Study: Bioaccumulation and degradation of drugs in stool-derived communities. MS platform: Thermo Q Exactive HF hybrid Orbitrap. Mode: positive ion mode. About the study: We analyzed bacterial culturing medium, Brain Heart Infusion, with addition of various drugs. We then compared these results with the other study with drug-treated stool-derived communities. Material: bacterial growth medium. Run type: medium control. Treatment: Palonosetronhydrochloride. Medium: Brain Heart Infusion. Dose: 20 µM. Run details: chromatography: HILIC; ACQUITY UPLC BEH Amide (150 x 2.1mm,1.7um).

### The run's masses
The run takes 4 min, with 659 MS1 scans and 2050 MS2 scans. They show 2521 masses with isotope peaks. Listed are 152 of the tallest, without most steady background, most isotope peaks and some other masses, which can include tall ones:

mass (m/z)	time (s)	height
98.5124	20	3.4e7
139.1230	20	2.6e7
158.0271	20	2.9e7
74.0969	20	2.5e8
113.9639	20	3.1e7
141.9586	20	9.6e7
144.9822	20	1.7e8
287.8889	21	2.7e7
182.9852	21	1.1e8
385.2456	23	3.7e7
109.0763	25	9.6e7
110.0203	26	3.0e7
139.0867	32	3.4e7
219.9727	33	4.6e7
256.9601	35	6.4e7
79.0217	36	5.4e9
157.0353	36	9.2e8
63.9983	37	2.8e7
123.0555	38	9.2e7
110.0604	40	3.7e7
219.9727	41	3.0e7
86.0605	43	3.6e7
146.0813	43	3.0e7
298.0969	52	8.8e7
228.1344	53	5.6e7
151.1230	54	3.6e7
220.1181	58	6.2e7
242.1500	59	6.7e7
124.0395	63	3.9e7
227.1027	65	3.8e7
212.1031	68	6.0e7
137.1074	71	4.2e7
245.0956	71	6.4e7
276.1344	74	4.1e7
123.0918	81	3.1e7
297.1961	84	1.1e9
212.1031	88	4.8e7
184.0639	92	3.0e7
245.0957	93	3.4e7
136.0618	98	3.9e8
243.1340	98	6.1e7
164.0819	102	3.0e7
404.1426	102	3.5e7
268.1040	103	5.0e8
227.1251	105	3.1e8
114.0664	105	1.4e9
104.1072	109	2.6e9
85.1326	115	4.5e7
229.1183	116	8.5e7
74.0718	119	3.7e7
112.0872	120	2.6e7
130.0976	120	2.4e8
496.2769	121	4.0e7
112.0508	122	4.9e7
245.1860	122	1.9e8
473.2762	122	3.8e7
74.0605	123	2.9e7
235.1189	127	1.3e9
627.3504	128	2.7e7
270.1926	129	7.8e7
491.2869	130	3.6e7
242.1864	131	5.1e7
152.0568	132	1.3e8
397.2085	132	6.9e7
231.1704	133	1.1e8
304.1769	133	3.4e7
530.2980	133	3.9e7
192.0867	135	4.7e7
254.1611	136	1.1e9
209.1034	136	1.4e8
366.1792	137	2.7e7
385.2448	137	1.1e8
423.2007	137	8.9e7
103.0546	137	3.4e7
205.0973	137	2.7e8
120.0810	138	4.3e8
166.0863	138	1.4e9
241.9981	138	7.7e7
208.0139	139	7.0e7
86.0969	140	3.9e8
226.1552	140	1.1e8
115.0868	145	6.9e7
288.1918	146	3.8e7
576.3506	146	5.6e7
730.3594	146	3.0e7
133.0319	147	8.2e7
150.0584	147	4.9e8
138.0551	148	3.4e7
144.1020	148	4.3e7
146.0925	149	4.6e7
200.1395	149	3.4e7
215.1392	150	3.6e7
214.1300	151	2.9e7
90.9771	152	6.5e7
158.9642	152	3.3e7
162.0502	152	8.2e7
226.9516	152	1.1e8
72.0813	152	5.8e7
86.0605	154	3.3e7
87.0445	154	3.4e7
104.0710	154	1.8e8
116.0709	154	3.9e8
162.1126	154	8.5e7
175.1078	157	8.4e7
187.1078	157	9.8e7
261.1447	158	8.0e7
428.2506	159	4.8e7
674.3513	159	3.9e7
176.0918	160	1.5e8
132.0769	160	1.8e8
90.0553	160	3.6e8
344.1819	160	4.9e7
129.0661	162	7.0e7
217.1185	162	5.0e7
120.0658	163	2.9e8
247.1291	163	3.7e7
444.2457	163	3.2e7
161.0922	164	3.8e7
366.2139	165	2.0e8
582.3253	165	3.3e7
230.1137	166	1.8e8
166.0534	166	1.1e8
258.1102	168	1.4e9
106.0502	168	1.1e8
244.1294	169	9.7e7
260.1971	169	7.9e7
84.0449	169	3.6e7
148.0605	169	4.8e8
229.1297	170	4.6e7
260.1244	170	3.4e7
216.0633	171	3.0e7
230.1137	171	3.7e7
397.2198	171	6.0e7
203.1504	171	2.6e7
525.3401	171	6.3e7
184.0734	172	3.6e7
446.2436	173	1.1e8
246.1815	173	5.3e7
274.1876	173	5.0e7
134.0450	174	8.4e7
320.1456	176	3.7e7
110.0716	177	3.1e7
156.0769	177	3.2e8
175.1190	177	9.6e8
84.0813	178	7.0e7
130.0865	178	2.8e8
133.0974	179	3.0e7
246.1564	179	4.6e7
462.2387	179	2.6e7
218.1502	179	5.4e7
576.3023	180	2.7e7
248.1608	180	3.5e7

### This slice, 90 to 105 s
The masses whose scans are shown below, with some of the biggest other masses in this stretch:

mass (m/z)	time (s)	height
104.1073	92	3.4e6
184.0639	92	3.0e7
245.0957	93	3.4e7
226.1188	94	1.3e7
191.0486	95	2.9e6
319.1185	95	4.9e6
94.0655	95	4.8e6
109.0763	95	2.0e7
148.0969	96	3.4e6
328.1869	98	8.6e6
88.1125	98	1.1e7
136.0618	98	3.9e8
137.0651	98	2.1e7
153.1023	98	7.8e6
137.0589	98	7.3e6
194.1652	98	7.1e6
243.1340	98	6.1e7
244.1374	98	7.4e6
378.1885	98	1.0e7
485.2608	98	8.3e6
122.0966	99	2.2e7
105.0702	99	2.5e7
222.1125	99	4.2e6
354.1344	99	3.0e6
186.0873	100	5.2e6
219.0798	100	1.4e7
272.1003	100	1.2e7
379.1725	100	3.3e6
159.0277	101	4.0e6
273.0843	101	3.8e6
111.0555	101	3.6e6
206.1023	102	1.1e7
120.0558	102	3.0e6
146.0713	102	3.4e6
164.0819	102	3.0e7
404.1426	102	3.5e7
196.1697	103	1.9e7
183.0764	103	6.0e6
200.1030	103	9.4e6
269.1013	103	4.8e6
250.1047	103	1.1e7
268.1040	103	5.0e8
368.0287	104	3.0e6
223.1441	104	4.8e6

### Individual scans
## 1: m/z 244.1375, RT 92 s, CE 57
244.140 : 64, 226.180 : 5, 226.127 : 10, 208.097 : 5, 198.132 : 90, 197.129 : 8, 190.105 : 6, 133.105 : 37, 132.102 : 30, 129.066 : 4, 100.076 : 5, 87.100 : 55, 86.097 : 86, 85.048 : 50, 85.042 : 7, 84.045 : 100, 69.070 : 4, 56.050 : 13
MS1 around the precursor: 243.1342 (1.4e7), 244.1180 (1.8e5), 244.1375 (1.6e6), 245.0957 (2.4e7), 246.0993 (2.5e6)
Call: Ion formula C11H19N2O4+; adduct and structure open. What was isolated is the M+1 isotope of that ion.

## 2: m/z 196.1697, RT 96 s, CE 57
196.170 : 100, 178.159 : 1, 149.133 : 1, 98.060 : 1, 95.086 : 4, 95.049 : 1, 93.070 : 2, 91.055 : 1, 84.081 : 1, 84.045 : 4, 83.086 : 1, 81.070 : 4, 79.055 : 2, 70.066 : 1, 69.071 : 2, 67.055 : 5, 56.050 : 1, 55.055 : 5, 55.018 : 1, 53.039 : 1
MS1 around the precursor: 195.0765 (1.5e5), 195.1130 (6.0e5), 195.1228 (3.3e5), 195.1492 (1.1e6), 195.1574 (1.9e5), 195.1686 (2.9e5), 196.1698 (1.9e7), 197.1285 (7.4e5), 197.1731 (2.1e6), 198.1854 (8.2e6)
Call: Ion formula C12H22NO+; adduct and structure open.
Peak assignments:
- 53.039 = C4H5+
- 55.018 = C3H3O+
- 55.055 = C4H7+
- 56.050 = C3H6N+
- 67.055 = C5H7+
- 69.071 = C5H9+
- 70.066 = C4H8N+
- 79.055 = C6H7+
- 81.070 = C6H9+
- 83.086 = C6H11+
- 84.045 = C4H6NO+
- 84.081 = C5H10N+
- 91.055 = C7H7+
- 93.070 = C7H9+
- 95.049 = C6H7O+
- 95.086 = C7H11+
- 98.060 = C5H8NO+
- 149.133 = C11H17+
- 178.159 = C12H20N+
- 196.170 = C12H22NO+ (precursor)

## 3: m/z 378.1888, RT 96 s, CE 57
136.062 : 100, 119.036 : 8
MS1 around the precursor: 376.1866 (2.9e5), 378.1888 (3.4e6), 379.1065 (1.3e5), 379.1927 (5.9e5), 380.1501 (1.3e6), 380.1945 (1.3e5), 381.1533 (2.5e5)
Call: Best ion formula, uncertain: C18H29NNaO6+. This ion alone may not settle the call. Much of the strong signal is not assigned to this ion.

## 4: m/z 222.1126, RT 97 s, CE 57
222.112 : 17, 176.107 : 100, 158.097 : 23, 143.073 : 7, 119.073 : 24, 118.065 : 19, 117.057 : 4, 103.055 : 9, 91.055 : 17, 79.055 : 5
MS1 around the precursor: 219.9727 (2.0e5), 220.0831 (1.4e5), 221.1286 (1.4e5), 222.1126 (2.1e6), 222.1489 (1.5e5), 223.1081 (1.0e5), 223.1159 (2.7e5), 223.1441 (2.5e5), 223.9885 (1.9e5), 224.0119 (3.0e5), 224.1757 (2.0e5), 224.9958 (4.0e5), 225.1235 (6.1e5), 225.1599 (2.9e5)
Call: [M+H]+ of C12H15NO3; best candidate, uncertain: 2-(2-oxopropylamino)-3-phenylpropanoic acid, CC(=O)CNC(Cc1ccccc1)C(=O)O. Likely class: Carboxylic acids and derivatives.
Possible structures for C12H15NO3 [M+H]+ (probability):
- 2-(2-oxopropylamino)-3-phenylpropanoic acid, CC(=O)CNC(Cc1ccccc1)C(=O)O (65%)
- none of these (35%)
Peak assignments:
- 79.055 = C6H7+
- 91.055 = C7H7+
- 103.055 = C8H7+
- 118.065 = C8H8N+
- 119.073 = C8H9N+•
- 158.097 = C11H12N+
- 176.107 = C11H14NO+
- 222.112 = C12H16NO3+ (precursor)

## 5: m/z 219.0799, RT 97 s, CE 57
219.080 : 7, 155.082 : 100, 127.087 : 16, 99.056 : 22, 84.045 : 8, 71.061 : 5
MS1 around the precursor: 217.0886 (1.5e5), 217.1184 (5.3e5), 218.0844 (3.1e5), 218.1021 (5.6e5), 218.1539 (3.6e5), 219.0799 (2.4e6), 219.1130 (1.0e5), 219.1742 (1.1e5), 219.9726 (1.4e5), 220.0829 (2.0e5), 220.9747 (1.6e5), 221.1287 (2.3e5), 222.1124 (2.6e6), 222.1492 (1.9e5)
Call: C8H15N2O3S+; most likely C8H14N2O3S as [M+H]+. No structure assigned.
Possible structures for C8H14N2O3S [M+H]+ (probability):
- CC1NC(=O)C(CC[S+](C)[O-])NC1=O (in silico) (10%)
- none of these (90%)
Peak assignments:
- 71.061 = C3H7N2+
- 84.045 = C4H6NO+
- 99.056 = C4H7N2O+
- 127.087 = C6H11N2O+
- 155.082 = C7H11N2O2+
- 219.080 = C8H15N2O3S+ (precursor)

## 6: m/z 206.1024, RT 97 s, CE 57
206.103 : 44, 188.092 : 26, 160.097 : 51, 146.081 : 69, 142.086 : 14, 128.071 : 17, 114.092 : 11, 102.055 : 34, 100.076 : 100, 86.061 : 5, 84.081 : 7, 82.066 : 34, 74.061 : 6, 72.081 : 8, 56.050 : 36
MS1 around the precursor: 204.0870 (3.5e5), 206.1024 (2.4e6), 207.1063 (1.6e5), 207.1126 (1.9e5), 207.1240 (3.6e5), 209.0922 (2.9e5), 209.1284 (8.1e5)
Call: Level 3: related to the [M+H]+ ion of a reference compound, CC(=O)OC(C)C(NC(C)C(O)O)C(=O)O, with -CH2O (-30.0106 Da). (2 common, 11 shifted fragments) Likely C8H15NO5, observed as [M+H]+. The scaffold is a hypothesis.
Peak assignments:
- 56.050 = C3H6N+
- 74.061 = C3H8NO+
- 82.066 = C5H8N+
- 84.081 = C5H10N+
- 86.061 = C4H8NO+
- 100.076 = C5H10NO+
- 102.055 = C4H8NO2+
- 128.071 = C6H10NO2+
- 142.086 = C7H12NO2+
- 146.081 = C6H12NO3+
- 160.097 = C7H14NO3+
- 188.092 = C8H14NO4+
- 206.103 = C8H16NO5+ (precursor)

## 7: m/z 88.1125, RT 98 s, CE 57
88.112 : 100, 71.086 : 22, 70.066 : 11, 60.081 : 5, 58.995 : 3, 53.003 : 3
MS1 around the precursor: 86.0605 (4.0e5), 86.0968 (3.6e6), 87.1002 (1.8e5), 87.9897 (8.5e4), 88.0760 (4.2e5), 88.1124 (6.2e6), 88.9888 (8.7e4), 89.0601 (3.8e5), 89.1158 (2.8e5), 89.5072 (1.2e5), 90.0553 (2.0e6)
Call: Ion formula C5H14N+; adduct and structure open.
Possible structures for C5H13N [M+H]+ (probability):
- Isoamylamine, CC(C)CCN (37%)
- 2-Methylbutylamine, CCC(C)CN (20%)
- Pentylamine, CCCCCN (14%)
- none of these (29%)
Peak assignments:
- 60.081 = C3H10N+
- 71.086 = C5H11+
- 88.112 = C5H14N+ (precursor)

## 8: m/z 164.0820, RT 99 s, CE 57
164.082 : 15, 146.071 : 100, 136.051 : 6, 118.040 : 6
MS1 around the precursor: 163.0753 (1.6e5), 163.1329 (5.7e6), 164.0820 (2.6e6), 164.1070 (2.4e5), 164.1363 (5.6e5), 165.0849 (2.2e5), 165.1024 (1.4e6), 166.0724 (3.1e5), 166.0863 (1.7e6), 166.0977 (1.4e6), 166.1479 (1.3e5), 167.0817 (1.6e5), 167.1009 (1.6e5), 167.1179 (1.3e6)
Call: C8H10N3O+; most likely C8H9N3O as [M+H]+. No structure assigned.
Peak assignments:
- 118.040 = C6H4N3+
- 136.051 = C6H6N3O+
- 146.071 = C8H8N3+
- 164.082 = C8H10N3O+ (precursor)

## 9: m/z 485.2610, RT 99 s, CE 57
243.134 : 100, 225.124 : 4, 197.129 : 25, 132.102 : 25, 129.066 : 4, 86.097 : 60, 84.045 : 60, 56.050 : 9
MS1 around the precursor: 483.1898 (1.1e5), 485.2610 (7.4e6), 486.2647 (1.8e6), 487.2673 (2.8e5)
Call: Best ion formula, uncertain: C22H37N4O8+.
Peak assignments:
- 56.050 = C3H6N+
- 84.045 = C4H6NO+
- 86.097 = C5H12N+
- 129.066 = C5H9N2O2+
- 132.102 = C6H14NO2+
- 197.129 = C10H17N2O2+
- 225.124 = C11H17N2O3+
- 243.134 = C11H19N2O4+

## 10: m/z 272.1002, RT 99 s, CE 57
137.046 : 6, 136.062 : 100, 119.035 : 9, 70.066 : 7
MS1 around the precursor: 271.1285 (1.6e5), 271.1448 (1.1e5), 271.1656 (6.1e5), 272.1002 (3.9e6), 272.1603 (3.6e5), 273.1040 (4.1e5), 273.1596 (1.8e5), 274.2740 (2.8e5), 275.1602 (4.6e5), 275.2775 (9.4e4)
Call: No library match. Tentative formulas, best first: C10H18N5S2+, score 0.19. Small ions: 137.046 C5H5N4O+, 136.062 C5H6N5+, 119.035 C5H3N4+, 70.066 C4H8N+. Possible markers: 136.062 (protonated adenine).

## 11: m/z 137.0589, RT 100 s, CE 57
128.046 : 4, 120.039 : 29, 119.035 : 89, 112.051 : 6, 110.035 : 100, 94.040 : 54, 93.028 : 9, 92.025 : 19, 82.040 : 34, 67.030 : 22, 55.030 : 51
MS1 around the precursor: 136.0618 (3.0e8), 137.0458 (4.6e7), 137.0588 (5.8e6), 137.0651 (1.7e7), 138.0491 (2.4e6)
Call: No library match. No formula scored well. Small ions: 110.035 C4H4N3O+, 94.040 C4H4N3+, 92.025 C4H2N3+, 82.040 C3H4N3+, 67.030 C3H3N2+. The spectrum may be mixed.

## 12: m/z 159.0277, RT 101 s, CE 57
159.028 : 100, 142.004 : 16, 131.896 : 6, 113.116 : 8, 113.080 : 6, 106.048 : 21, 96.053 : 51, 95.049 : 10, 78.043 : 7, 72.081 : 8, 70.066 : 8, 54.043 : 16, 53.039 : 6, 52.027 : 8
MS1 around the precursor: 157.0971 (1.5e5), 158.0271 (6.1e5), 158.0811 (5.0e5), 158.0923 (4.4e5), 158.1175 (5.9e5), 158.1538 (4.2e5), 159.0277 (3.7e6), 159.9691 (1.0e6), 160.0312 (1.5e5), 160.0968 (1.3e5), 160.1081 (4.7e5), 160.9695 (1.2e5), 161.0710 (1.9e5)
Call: Ion formula C5H4N4NaO+; adduct and structure open. This ion alone may not settle the call.

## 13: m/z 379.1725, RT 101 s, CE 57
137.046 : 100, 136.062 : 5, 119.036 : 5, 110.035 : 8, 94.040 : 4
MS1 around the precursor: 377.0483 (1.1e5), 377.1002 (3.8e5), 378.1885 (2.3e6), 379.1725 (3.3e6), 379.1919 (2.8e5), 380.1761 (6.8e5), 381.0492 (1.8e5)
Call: Best ion formula, uncertain: C16H23N6O5+.
Peak assignments:
- 94.040 = C4H4N3+
- 110.035 = C4H4N3O+
- 119.036 = C5H3N4+

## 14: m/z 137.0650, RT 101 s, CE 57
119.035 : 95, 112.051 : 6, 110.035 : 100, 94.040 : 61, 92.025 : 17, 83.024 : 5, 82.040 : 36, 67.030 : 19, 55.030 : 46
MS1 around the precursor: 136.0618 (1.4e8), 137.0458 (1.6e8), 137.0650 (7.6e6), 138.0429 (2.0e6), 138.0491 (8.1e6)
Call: Best ion formula, uncertain: C5H6N5+. What was isolated is the M+1 isotope of that ion. The spectrum may be mixed.

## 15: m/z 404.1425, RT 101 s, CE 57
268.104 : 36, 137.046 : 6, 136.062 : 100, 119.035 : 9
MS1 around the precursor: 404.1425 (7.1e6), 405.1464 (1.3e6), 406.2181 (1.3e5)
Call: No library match. Tentative formulas, best first: C14H22N5O9+, score 0.09. Small ions: 137.046 C5H5N4O+, 136.062 C5H6N5+, 119.035 C5H3N4+. Possible markers: 136.062 (protonated adenine).

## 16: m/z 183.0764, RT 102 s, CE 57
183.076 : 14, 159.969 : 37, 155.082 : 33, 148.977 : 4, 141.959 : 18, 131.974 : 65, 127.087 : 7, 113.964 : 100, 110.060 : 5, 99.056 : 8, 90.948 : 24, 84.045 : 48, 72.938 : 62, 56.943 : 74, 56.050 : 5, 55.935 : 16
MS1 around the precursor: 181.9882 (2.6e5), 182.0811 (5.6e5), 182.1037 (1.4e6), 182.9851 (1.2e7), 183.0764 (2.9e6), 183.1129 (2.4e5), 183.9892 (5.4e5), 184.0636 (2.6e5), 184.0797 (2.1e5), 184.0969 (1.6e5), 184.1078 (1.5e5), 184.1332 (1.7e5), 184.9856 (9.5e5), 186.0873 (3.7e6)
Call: Ion formula C8H11N2O3+; adduct and structure open. This ion alone may not settle the call. Much of the strong signal is not assigned to this ion. The spectrum may be mixed.

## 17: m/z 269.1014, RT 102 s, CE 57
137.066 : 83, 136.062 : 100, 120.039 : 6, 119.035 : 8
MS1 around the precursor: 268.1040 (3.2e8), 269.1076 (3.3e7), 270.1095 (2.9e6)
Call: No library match. No formula scored well. Small ions: 136.062 C5H6N5+, 119.035 C5H3N4+. Possible markers: 136.062 (protonated adenine). The spectrum may be mixed.

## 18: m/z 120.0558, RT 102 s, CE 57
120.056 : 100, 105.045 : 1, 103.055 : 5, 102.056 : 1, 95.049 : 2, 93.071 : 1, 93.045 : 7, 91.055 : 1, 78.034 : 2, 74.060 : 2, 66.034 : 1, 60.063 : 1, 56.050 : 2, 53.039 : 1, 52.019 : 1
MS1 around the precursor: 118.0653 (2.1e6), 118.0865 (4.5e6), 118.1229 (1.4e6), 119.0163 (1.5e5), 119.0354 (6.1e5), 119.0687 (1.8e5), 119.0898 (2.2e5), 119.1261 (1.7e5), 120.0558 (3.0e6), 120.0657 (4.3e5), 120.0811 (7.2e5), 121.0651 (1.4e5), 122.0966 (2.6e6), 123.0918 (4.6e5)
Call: C6H6N3+; most likely C6H5N3 as [M+H]+. No structure assigned.

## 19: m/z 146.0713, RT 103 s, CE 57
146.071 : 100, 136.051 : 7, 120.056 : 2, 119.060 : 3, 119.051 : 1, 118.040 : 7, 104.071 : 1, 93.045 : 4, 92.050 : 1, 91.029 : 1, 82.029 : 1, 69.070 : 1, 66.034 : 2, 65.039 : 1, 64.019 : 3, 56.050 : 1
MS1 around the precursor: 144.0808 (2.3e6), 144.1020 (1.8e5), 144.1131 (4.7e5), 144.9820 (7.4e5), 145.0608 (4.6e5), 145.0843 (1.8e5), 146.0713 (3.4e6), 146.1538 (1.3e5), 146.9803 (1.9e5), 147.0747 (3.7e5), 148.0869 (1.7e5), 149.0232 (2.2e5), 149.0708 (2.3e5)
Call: Appears at about the same time as scan 8, which has this ion among its fragments, so it may be a piece broken off in the ion source. From this scan alone: Best ion formula, uncertain: C8H8N3+.
Possible structures for C8H7N3 [M+H]+ (probability):
- 4-ethenyl-7H-pyrrolo[2,3-d]pyrimidine, C=Cc1ncnc2[nH]ccc12 (7%)
- 2-ethenyl-5H-pyrrolo[3,2-d]pyrimidine, C=Cc1ncc2[nH]ccc2n1 (5%)
- 2-ethenyl-7H-pyrrolo[2,3-d]pyrimidine, C=Cc1ncc2cc[nH]c2n1 (4%)
- none of these (84%)
Peak assignments:
- 64.019 = C4H2N+
- 65.039 = C5H5+
- 66.034 = C4H4N+
- 91.029 = C5H3N2+
- 92.050 = C6H6N+
- 93.045 = C5H5N2+
- 118.040 = C6H4N3+
- 119.060 = C7H7N2+
- 120.056 = C6H6N3+
- 146.071 = C8H8N3+ (precursor)

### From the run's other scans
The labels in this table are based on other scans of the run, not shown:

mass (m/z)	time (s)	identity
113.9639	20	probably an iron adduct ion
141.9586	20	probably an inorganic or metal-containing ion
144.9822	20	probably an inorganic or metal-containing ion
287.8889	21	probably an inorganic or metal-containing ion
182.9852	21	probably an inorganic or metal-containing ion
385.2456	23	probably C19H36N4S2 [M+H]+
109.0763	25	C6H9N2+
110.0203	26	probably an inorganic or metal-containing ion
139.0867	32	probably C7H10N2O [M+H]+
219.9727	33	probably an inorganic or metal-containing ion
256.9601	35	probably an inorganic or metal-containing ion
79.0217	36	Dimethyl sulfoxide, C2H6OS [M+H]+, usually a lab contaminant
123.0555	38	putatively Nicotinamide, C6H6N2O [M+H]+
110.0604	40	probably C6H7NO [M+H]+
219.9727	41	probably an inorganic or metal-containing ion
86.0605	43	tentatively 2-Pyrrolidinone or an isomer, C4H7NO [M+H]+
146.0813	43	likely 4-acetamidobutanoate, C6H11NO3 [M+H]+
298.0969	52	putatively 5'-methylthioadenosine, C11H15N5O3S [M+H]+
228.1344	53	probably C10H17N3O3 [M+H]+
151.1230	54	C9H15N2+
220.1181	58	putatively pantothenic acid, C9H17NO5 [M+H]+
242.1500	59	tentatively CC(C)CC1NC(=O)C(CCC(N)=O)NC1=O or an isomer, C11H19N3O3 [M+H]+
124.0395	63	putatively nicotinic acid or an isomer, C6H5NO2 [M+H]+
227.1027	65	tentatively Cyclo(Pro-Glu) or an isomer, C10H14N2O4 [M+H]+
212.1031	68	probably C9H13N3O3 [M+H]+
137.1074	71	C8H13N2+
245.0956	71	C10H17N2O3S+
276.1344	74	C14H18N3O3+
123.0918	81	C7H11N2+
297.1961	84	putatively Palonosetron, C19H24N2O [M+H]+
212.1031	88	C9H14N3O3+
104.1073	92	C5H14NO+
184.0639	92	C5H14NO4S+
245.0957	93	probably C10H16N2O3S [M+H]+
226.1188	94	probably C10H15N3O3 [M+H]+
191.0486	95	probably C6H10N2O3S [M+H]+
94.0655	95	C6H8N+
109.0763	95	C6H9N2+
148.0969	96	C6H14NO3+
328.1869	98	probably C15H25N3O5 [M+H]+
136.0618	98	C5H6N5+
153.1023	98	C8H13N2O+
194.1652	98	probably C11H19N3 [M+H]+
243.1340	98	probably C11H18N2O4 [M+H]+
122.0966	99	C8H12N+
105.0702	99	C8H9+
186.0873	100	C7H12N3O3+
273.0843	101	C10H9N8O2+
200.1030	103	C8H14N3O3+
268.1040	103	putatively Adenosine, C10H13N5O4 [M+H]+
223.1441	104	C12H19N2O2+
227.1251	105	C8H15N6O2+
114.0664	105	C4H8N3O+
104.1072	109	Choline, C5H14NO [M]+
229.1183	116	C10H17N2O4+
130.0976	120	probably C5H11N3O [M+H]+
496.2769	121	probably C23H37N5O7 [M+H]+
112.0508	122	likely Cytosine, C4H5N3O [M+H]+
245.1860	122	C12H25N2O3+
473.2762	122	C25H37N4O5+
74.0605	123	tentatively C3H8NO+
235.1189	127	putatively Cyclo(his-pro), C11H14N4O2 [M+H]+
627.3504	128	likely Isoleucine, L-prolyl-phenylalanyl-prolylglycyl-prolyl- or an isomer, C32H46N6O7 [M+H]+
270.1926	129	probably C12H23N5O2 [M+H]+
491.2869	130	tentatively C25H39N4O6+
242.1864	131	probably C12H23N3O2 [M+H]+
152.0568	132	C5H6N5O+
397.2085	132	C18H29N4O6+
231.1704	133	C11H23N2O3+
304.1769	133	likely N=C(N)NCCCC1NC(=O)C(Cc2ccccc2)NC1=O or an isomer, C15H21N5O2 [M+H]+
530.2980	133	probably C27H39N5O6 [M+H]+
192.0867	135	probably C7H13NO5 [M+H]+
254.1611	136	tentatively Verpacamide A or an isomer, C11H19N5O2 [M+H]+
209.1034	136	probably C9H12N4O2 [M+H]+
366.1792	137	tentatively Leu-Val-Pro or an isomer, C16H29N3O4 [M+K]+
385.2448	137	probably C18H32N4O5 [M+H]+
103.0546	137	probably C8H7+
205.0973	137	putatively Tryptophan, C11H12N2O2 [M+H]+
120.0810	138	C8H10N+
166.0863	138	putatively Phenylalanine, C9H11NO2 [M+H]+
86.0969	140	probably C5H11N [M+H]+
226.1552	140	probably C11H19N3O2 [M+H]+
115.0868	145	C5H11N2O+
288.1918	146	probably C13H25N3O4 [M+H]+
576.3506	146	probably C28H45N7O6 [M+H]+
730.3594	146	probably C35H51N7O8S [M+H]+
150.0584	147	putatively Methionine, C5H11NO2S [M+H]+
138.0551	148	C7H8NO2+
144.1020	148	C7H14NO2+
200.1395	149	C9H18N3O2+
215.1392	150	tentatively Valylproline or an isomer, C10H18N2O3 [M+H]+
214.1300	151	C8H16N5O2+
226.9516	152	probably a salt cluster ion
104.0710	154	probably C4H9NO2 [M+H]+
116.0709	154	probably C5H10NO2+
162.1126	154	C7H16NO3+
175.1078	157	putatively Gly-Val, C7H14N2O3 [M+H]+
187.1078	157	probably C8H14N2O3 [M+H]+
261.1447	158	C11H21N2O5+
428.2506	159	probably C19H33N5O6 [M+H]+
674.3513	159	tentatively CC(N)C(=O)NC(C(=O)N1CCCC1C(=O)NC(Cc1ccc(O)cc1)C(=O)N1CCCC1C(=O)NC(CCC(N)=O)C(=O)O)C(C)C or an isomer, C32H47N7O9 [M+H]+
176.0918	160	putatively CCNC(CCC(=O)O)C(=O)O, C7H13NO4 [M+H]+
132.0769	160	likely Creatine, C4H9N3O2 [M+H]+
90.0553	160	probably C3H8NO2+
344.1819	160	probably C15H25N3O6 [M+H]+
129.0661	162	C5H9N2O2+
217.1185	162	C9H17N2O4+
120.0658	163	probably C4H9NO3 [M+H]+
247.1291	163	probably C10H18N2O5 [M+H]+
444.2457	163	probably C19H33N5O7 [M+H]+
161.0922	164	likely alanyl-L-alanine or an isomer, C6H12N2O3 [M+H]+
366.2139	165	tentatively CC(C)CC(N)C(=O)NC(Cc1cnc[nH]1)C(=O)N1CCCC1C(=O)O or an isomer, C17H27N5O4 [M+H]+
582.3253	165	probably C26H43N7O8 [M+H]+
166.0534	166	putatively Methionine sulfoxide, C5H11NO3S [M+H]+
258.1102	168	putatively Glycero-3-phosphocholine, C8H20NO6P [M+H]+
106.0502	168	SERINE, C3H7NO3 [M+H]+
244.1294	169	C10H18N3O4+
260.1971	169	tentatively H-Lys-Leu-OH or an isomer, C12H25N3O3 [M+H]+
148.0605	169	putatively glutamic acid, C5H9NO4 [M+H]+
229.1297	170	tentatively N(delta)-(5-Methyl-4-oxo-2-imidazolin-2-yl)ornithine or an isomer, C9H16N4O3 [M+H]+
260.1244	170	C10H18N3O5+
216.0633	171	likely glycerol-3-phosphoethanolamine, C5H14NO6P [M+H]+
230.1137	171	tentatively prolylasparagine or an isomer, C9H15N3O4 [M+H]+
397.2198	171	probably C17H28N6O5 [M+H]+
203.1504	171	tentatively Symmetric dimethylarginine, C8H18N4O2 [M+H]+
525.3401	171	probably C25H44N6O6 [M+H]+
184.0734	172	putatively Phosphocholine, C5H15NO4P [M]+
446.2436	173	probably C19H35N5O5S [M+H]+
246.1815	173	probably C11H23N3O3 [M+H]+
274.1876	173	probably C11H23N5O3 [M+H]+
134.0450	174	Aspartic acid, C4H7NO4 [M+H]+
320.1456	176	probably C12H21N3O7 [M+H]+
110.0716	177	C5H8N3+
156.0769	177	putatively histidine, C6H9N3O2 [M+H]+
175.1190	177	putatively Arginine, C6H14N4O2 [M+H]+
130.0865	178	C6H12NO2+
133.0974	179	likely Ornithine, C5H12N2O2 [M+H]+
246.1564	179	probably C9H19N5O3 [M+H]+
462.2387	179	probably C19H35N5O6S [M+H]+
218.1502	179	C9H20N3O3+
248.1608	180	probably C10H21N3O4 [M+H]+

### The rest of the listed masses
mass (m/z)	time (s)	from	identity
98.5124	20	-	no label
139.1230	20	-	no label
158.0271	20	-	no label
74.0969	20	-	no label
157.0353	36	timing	probably [2M+H]+ of the molecule that gives 79.0217 (Dimethyl sulfoxide), usually a lab contaminant
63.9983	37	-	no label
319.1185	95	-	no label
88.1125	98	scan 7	C5H14N+
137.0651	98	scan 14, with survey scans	probably an isotope peak of 136.0618
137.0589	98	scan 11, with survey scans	probably an isotope peak of 136.0618
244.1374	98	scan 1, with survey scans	probably an isotope peak of 243.1340
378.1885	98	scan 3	tentatively C18H29NNaO6+ (the spectrum may be mixed)
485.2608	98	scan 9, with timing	probably [2M+H]+ of the molecule that gives 243.1340 (C11H18N2O4)
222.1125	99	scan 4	tentatively 2-(2-oxopropylamino)-3-phenylpropanoic acid, C12H15NO3 [M+H]+
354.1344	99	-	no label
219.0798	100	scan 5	probably C8H14N2O3S [M+H]+
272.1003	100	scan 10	no label
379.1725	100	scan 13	tentatively C16H23N6O5+
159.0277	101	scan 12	probably C5H4N4NaO+
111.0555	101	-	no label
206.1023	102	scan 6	probably C8H15NO5 [M+H]+
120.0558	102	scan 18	probably C6H5N3 [M+H]+
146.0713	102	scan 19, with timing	C8H8N3+, probably an in-source fragment of the molecule that gives 164.0819 (C8H9N3O)
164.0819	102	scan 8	probably C8H9N3O [M+H]+
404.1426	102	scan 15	no label
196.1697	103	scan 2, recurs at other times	C12H22NO+ (perhaps background, or a peak's tail)
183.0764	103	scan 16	probably C8H11N2O3+ (the spectrum may be mixed)
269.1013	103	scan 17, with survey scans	probably an isotope peak of 268.1040
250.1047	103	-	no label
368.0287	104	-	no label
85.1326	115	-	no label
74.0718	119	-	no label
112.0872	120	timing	probably [M+H-H2O]+ of the molecule that gives 130.0976 (C5H11N3O)
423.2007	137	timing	probably [M+K]+ of the molecule that gives 385.2448 (C18H32N4O5)
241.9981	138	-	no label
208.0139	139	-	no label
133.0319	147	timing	probably [M+H-NH3]+ of the molecule that gives 150.0584 (putatively Methionine)
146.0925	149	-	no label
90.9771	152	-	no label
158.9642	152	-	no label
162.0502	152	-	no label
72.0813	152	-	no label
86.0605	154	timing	probably [M+H-H2O]+ of the molecule that gives 104.0710 (C4H9NO2)
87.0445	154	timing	probably [M+H-NH3]+ of the molecule that gives 104.0710 (C4H9NO2)
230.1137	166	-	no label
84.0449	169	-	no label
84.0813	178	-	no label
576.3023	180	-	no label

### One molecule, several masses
- At 36 s, 2 masses probably come from one molecule, Dimethyl sulfoxide (C2H6OS), usually a lab contaminant: 79.0217 [M+H]+ and 157.0353 [2M+H]+.
- At 98 s, 2 masses probably come from one molecule, C11H18N2O4: 243.1340 [M+H]+ and 485.2608 [2M+H]+.
- At 102 s, 2 masses probably come from one molecule, C8H9N3O: 164.0819 [M+H]+ and 146.0713 fragment.
- At 120 s, 2 masses probably come from one molecule, C5H11N3O: 130.0976 [M+H]+ and 112.0872 [M+H-H2O]+.
- At 137 s, 2 masses probably come from one molecule, C18H32N4O5: 385.2448 [M+H]+ and 423.2007 [M+K]+.
- At 147 s, 2 masses probably come from one molecule, putatively Methionine (C5H11NO2S): 150.0584 [M+H]+ and 133.0319 [M+H-NH3]+.
- At 154 s, 3 masses probably come from one molecule, C4H9NO2: 104.0710 [M+H]+, 86.0605 [M+H-H2O]+ and 87.0445 [M+H-NH3]+.